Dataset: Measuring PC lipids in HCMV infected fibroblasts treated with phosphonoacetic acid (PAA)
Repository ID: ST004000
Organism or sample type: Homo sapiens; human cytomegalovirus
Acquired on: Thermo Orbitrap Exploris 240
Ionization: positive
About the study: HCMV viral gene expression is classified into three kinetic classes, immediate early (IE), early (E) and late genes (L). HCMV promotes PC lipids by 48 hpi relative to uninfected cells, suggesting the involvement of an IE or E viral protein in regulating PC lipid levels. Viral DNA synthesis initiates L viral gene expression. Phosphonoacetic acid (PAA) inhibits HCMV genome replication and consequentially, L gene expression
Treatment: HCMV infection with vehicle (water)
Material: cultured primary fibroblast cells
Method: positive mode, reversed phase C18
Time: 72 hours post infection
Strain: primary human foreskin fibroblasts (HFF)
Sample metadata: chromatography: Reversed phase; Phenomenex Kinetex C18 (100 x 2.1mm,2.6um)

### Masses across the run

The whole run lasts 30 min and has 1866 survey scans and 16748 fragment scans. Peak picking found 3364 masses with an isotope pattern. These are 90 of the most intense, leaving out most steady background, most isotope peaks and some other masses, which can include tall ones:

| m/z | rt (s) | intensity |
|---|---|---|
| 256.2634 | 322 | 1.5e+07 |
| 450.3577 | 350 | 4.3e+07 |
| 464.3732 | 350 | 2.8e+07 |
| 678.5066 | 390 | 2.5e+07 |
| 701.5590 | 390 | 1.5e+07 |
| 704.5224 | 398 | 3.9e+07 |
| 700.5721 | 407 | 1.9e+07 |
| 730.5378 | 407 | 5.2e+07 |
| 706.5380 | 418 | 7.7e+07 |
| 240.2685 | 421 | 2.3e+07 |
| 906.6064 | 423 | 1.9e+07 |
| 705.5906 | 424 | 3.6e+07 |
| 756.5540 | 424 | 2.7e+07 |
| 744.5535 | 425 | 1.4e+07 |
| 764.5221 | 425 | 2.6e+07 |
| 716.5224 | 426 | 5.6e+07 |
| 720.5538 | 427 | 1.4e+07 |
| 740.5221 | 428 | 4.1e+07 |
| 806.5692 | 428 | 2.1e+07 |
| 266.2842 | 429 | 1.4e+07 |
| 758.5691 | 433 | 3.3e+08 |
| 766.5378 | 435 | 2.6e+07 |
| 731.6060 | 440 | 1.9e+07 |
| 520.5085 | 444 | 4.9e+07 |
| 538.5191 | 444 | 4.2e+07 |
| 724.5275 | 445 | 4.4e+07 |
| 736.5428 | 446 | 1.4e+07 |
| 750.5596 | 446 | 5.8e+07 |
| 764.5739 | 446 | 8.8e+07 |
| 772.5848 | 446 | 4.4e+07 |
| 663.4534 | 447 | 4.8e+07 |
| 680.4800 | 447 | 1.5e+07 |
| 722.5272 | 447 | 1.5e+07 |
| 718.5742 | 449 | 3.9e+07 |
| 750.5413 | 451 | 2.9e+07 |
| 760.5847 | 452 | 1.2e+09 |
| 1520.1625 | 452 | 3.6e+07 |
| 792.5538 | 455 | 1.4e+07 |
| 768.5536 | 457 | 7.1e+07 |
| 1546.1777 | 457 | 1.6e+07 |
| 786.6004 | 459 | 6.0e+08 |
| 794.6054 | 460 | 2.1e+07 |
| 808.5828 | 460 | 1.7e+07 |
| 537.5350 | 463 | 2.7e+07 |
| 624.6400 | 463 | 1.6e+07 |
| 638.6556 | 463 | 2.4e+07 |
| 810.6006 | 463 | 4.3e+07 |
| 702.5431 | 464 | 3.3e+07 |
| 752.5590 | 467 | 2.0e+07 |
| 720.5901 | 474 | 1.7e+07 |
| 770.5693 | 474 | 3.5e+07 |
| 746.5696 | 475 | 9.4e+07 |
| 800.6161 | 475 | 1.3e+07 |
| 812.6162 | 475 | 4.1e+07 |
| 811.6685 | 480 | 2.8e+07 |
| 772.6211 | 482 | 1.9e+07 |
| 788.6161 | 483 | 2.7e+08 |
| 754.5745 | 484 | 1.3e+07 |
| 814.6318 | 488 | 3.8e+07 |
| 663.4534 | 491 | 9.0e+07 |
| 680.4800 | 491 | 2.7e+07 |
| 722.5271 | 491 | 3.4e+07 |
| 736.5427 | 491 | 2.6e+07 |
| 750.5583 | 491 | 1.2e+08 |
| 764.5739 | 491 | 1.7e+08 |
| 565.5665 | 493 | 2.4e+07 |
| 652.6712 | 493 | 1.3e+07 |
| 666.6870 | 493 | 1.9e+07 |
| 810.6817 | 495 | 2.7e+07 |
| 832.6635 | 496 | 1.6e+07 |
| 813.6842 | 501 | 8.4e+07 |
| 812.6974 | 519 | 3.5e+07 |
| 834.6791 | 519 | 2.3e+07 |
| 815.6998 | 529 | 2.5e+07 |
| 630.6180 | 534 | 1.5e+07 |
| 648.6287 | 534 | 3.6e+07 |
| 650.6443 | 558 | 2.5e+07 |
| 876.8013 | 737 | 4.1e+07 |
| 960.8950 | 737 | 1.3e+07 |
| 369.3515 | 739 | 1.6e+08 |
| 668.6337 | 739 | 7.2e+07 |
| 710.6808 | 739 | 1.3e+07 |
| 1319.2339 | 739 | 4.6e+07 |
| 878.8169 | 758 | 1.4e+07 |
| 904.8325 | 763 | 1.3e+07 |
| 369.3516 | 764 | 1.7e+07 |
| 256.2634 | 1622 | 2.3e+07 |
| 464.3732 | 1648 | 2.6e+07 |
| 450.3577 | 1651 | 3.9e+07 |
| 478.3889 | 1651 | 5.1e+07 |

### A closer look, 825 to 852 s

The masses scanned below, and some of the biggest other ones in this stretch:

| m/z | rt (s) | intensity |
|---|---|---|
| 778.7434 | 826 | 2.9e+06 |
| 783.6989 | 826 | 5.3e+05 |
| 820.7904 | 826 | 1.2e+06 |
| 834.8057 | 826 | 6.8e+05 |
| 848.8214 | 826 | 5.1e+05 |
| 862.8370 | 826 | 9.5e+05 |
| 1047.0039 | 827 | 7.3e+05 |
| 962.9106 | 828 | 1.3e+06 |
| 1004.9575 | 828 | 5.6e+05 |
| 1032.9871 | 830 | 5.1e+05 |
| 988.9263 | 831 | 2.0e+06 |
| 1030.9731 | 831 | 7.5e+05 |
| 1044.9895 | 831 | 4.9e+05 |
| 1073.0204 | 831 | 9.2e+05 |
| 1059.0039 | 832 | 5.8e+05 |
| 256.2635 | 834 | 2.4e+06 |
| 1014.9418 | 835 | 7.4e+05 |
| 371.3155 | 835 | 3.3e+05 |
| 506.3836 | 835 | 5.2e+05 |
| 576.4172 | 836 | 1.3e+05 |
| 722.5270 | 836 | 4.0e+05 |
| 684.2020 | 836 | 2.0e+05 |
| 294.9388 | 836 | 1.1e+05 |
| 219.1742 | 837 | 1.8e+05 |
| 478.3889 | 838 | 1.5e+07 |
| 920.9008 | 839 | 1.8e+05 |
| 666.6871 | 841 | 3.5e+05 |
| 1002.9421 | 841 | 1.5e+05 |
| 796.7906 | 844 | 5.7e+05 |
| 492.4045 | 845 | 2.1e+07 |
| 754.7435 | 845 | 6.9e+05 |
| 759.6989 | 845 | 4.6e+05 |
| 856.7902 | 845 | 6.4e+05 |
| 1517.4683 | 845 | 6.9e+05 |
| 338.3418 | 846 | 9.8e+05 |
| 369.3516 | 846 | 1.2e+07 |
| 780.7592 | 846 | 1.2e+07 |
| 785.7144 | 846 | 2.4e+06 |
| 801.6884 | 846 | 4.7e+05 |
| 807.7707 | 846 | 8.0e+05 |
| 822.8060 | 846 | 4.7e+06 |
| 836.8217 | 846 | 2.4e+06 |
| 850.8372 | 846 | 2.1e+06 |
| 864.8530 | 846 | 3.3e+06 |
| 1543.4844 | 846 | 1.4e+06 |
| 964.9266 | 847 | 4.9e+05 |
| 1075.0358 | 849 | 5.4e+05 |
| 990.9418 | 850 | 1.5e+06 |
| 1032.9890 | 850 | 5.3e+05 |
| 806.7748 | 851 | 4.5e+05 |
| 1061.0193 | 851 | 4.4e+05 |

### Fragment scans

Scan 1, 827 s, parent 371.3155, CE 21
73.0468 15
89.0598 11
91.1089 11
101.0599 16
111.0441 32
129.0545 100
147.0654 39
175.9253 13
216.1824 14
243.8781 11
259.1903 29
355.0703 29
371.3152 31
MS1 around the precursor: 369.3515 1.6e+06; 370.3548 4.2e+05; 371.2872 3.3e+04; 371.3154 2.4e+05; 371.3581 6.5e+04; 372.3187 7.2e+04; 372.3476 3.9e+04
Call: Likely Di(2-ethylhexyl) adipate, CCCCC(CC)COC(=O)CCCCC(=O)OCC(CC)CCCC (C22H42O4, [M+H]+). Likely class: Fatty Acyls.
Fragment ions:
- 371.3152: precursor
- 259.1903: C14H27O4+ (loss of C8H16)
- 147.0654: C6H11O4+
- 129.0545: C6H9O3+
- 111.0441: C6H7O2+
- 101.0599: C5H9O2+
Structure candidates for C22H42O4 [M+H]+, most likely first:
- Di(2-ethylhexyl) adipate, CCCCC(CC)COC(=O)CCCCC(=O)OCC(CC)CCCC (88%)
- Dioctyl adipate, CCCCCCCCOC(=O)CCCCC(=O)OCCCCCCCC (3%)
- none of these (9%)

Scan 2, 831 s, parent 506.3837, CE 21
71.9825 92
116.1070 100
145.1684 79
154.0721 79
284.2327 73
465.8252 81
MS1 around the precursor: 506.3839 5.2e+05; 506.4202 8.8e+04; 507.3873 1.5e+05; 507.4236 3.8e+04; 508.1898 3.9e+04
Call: Tentative composition C30H52NO5+. Much of the strong signal is not assigned to this ion.

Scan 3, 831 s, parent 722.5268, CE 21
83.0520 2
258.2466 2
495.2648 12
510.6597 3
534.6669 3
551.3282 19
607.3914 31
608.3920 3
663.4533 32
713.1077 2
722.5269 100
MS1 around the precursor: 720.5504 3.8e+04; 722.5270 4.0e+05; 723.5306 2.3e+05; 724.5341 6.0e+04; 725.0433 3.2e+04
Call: Neutral losses: C3H9N to 663.4533. Tentative formulas, best first: C45H73NO4P+ 0.36.

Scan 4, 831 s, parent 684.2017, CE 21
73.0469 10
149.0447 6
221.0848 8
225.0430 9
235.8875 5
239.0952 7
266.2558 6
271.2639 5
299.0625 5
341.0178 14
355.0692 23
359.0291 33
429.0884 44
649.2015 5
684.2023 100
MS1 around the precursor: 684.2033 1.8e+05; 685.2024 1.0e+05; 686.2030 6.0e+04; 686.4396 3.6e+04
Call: Reads as siloxane background ion.

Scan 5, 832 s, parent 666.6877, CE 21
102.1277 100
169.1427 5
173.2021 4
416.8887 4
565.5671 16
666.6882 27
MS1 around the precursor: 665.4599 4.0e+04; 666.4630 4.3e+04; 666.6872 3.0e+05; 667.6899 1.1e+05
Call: Tentative formulas, best first: C42H88N3O2+ 0.21.

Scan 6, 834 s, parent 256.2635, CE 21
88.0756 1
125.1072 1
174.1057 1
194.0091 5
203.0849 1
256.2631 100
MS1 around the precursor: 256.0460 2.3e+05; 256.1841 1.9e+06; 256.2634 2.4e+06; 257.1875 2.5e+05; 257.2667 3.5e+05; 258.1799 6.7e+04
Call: The ion is C16H34NO+. Possibly formed in the source.

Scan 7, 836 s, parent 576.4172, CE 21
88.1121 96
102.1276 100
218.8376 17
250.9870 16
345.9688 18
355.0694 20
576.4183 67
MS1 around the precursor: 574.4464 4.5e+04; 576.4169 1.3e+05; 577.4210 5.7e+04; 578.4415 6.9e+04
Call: Not annotated.

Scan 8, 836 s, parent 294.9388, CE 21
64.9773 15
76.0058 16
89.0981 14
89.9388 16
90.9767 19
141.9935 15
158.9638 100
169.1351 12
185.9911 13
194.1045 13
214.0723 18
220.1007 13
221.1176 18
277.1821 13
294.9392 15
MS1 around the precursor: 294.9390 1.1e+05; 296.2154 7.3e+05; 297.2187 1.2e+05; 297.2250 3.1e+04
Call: Reads as salt cluster ion. This scan alone may not settle the call.

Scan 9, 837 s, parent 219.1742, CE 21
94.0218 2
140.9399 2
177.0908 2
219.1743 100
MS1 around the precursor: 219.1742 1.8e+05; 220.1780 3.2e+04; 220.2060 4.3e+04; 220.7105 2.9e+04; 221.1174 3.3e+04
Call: Tentative composition C15H23O+. This scan alone may not settle the call.

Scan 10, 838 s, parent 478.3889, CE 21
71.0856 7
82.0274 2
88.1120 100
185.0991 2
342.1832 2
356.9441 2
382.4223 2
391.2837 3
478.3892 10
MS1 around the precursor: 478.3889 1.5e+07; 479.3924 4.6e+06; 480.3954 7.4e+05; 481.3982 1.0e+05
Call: Tentative composition C29H52NO4+.
Fragment ions:
- 478.3892: precursor
- 88.1120: C5H14N+
- 71.0856: C5H11+

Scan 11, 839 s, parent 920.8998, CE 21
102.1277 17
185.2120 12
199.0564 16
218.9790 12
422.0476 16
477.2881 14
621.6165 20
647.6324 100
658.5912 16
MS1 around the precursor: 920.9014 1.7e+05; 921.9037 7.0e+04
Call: Tentative composition C59H118NO5+.
Fragment ions:
- 647.6324: C43H83O3+
- 621.6165: C41H81O3+

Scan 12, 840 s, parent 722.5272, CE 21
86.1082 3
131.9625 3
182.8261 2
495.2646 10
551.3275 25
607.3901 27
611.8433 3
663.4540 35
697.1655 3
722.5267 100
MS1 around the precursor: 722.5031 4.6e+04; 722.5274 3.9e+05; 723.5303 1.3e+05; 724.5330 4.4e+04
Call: Neutral losses: C3H9N to 663.4540. Tentative formulas, best first: C45H73NO4P+ 0.23.

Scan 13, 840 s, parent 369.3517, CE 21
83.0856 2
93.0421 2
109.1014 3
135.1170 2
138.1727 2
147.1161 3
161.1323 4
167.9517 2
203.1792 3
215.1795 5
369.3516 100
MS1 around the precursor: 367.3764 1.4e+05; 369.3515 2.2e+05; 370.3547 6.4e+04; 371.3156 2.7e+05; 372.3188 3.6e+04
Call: Tentative composition C27H45+.
Fragment ions:
- 369.3516: precursor
- 215.1795: C16H23+ (loss of C11H22)
- 203.1792: C15H23+ (loss of C12H22)
- 161.1323: C12H17+
- 147.1161: C11H15+
- 135.1170: C10H15+
- 109.1014: C8H13+
- 83.0856: C6H11+

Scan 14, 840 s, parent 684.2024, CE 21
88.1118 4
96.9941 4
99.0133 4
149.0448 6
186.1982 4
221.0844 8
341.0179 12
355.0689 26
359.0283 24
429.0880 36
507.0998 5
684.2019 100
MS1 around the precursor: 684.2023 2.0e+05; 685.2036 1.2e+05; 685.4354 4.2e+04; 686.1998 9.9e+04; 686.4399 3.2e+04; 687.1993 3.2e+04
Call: Reads as siloxane background ion.

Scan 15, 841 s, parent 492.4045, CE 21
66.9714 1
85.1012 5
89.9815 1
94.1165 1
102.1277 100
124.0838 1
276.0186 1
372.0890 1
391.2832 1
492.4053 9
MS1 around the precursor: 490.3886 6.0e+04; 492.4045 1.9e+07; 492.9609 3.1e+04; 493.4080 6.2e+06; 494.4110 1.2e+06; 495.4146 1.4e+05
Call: Tentatively CCCCCCNC(=O)CCC(C)C1CCC2C3C(O)CC4CC(O)CCC4(C)C3CC(O)C12C (C30H53NO4, [M+H]+).
Fragment ions:
- 492.4053: precursor
- 102.1277: C6H16N+
- 85.1012: C6H13+
Structure candidates for C30H53NO4 [M+H]+, most likely first:
- CCCCCCNC(=O)CCC(C)C1CCC2C3C(O)CC4CC(O)CCC4(C)C3CC(O)C12C (51%)
- CCCCCCNC(=O)CCC(C)C1CCC2C3C(O)C(O)C4CC(O)CCC4(C)C3CCC12C (in silico) (4%)
- none of these (45%)

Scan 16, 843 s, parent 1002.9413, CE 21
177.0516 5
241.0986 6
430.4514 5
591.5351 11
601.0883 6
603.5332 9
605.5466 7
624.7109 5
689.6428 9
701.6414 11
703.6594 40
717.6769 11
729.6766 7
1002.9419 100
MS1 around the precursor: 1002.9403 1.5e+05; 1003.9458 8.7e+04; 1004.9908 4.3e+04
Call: Level 3: TG 61:2 | C64H120O6 | [M+NH4]+.
Fragment ions:
- 1002.9419: precursor
- 729.6766: C48H89O4+
- 717.6769: C47H89O4+
- 703.6594: C46H87O4+
- 689.6428: C45H85O4+
- 603.5332: C39H71O4+
- 591.5351: C38H71O4+

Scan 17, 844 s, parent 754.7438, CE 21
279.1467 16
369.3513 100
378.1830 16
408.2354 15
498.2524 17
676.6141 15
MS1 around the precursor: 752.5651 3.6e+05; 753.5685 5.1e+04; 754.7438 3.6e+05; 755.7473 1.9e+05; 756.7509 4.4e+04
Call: CE 24:0, C51H92O2, [M+NH4]+; cholesteryl ester by its class-specific fragments.
Fragment ions:
- 369.3513: C27H45+

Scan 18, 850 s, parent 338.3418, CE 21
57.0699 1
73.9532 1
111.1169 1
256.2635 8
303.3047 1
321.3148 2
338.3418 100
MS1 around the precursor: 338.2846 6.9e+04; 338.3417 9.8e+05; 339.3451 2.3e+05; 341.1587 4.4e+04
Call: Ion C22H44NO+, likely [M+H]+ of C22H43NO; structure open.
Fragment ions:
- 338.3418: precursor
- 321.3148: C22H41O+ (loss of NH3)
- 303.3047: C22H39+ (loss of H2O + NH3)
- 256.2635: C16H34NO+ (loss of C6H10)
- 111.1169: C8H15+
- 57.0699: C4H9+

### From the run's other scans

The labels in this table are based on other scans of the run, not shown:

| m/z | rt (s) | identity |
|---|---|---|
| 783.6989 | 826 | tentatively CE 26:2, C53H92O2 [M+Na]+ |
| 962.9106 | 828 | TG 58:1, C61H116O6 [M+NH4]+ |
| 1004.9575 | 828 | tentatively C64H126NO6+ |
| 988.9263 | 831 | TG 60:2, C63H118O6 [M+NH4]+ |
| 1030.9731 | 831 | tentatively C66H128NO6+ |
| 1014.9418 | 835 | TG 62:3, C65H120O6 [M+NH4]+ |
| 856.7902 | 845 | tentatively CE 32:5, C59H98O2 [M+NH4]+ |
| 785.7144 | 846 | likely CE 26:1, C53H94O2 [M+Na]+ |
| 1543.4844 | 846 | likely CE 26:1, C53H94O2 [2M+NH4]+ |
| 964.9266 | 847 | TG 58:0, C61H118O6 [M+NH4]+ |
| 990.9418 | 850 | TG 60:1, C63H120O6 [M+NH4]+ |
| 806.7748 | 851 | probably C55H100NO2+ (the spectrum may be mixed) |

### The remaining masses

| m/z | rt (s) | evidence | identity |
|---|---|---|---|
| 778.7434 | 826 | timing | probably [M+NH4]+ of the molecule that gives 783.6989 (tentatively CE 26:2) |
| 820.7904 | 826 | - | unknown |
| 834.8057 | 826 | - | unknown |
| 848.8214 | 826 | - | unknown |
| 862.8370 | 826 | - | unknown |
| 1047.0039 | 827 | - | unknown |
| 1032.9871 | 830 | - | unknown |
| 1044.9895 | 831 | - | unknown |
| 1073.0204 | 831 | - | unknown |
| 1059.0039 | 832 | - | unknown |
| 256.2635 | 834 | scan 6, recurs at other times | probably C16H34NO+ (perhaps background, or a peak's tail) |
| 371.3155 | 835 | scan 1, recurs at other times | likely Di(2-ethylhexyl) adipate, C22H42O4 [M+H]+, usually a lab contaminant (perhaps background, or a peak's tail) |
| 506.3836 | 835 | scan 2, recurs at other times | tentatively C30H52NO5+ (the spectrum may be mixed) (perhaps background, or a peak's tail) |
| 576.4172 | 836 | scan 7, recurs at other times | unknown (perhaps background, or a peak's tail) |
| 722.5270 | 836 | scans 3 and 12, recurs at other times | unknown (perhaps background, or a peak's tail) |
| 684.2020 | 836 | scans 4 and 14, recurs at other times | probably a siloxane background ion (perhaps background, or a peak's tail) |
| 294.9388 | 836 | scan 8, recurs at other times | probably a salt cluster ion (perhaps background, or a peak's tail) |
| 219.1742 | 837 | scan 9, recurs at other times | tentatively C15H23O+ (perhaps background, or a peak's tail) |
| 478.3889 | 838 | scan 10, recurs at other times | tentatively C29H52NO4+ (perhaps background, or a peak's tail) |
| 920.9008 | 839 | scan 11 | tentatively C59H118NO5+ |
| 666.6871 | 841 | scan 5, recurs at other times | unknown (perhaps background, or a peak's tail) |
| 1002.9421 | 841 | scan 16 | TG 61:2, C64H120O6 [M+NH4]+ |
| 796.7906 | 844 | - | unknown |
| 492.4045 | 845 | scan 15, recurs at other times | tentatively CCCCCCNC(=O)CCC(C)C1CCC2C3C(O)CC4CC(O)CCC4(C)C3CC(O)C12C, C30H53NO4 [M+H]+ (perhaps background, or a peak's tail) |
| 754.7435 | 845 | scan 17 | CE 24:0, C51H92O2 [M+NH4]+ |
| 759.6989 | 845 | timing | probably [M+Na]+ of the molecule that gives 754.7435 (CE 24:0) |
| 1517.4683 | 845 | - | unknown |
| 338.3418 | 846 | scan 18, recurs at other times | probably C22H43NO [M+H]+ (perhaps background, or a peak's tail) |
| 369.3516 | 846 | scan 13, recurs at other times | tentatively C27H45+ (perhaps background, or a peak's tail) |
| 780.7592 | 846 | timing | probably [M+NH4]+ of the molecule that gives 785.7144 (likely CE 26:1) |
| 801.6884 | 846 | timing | probably [M+K]+ of the molecule that gives 785.7144 (likely CE 26:1) |
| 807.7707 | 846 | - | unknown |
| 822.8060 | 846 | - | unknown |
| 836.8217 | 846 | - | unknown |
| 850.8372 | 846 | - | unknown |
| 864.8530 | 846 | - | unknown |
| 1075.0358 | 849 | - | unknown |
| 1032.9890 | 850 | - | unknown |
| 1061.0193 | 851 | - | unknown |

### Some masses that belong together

- At 826 s, 2 masses probably come from one molecule, tentatively CE 26:2 (C53H92O2): 783.6989 [M+Na]+ and 778.7434 [M+NH4]+.
- At 845 s, 2 masses probably come from one molecule, CE 24:0 (C51H92O2): 754.7435 [M+NH4]+ and 759.6989 [M+Na]+.
- At 846 s, 3 masses probably come from one molecule, likely CE 26:1 (C53H94O2): 785.7144 [M+Na]+, 780.7592 [M+NH4]+ and 801.6884 [M+K]+.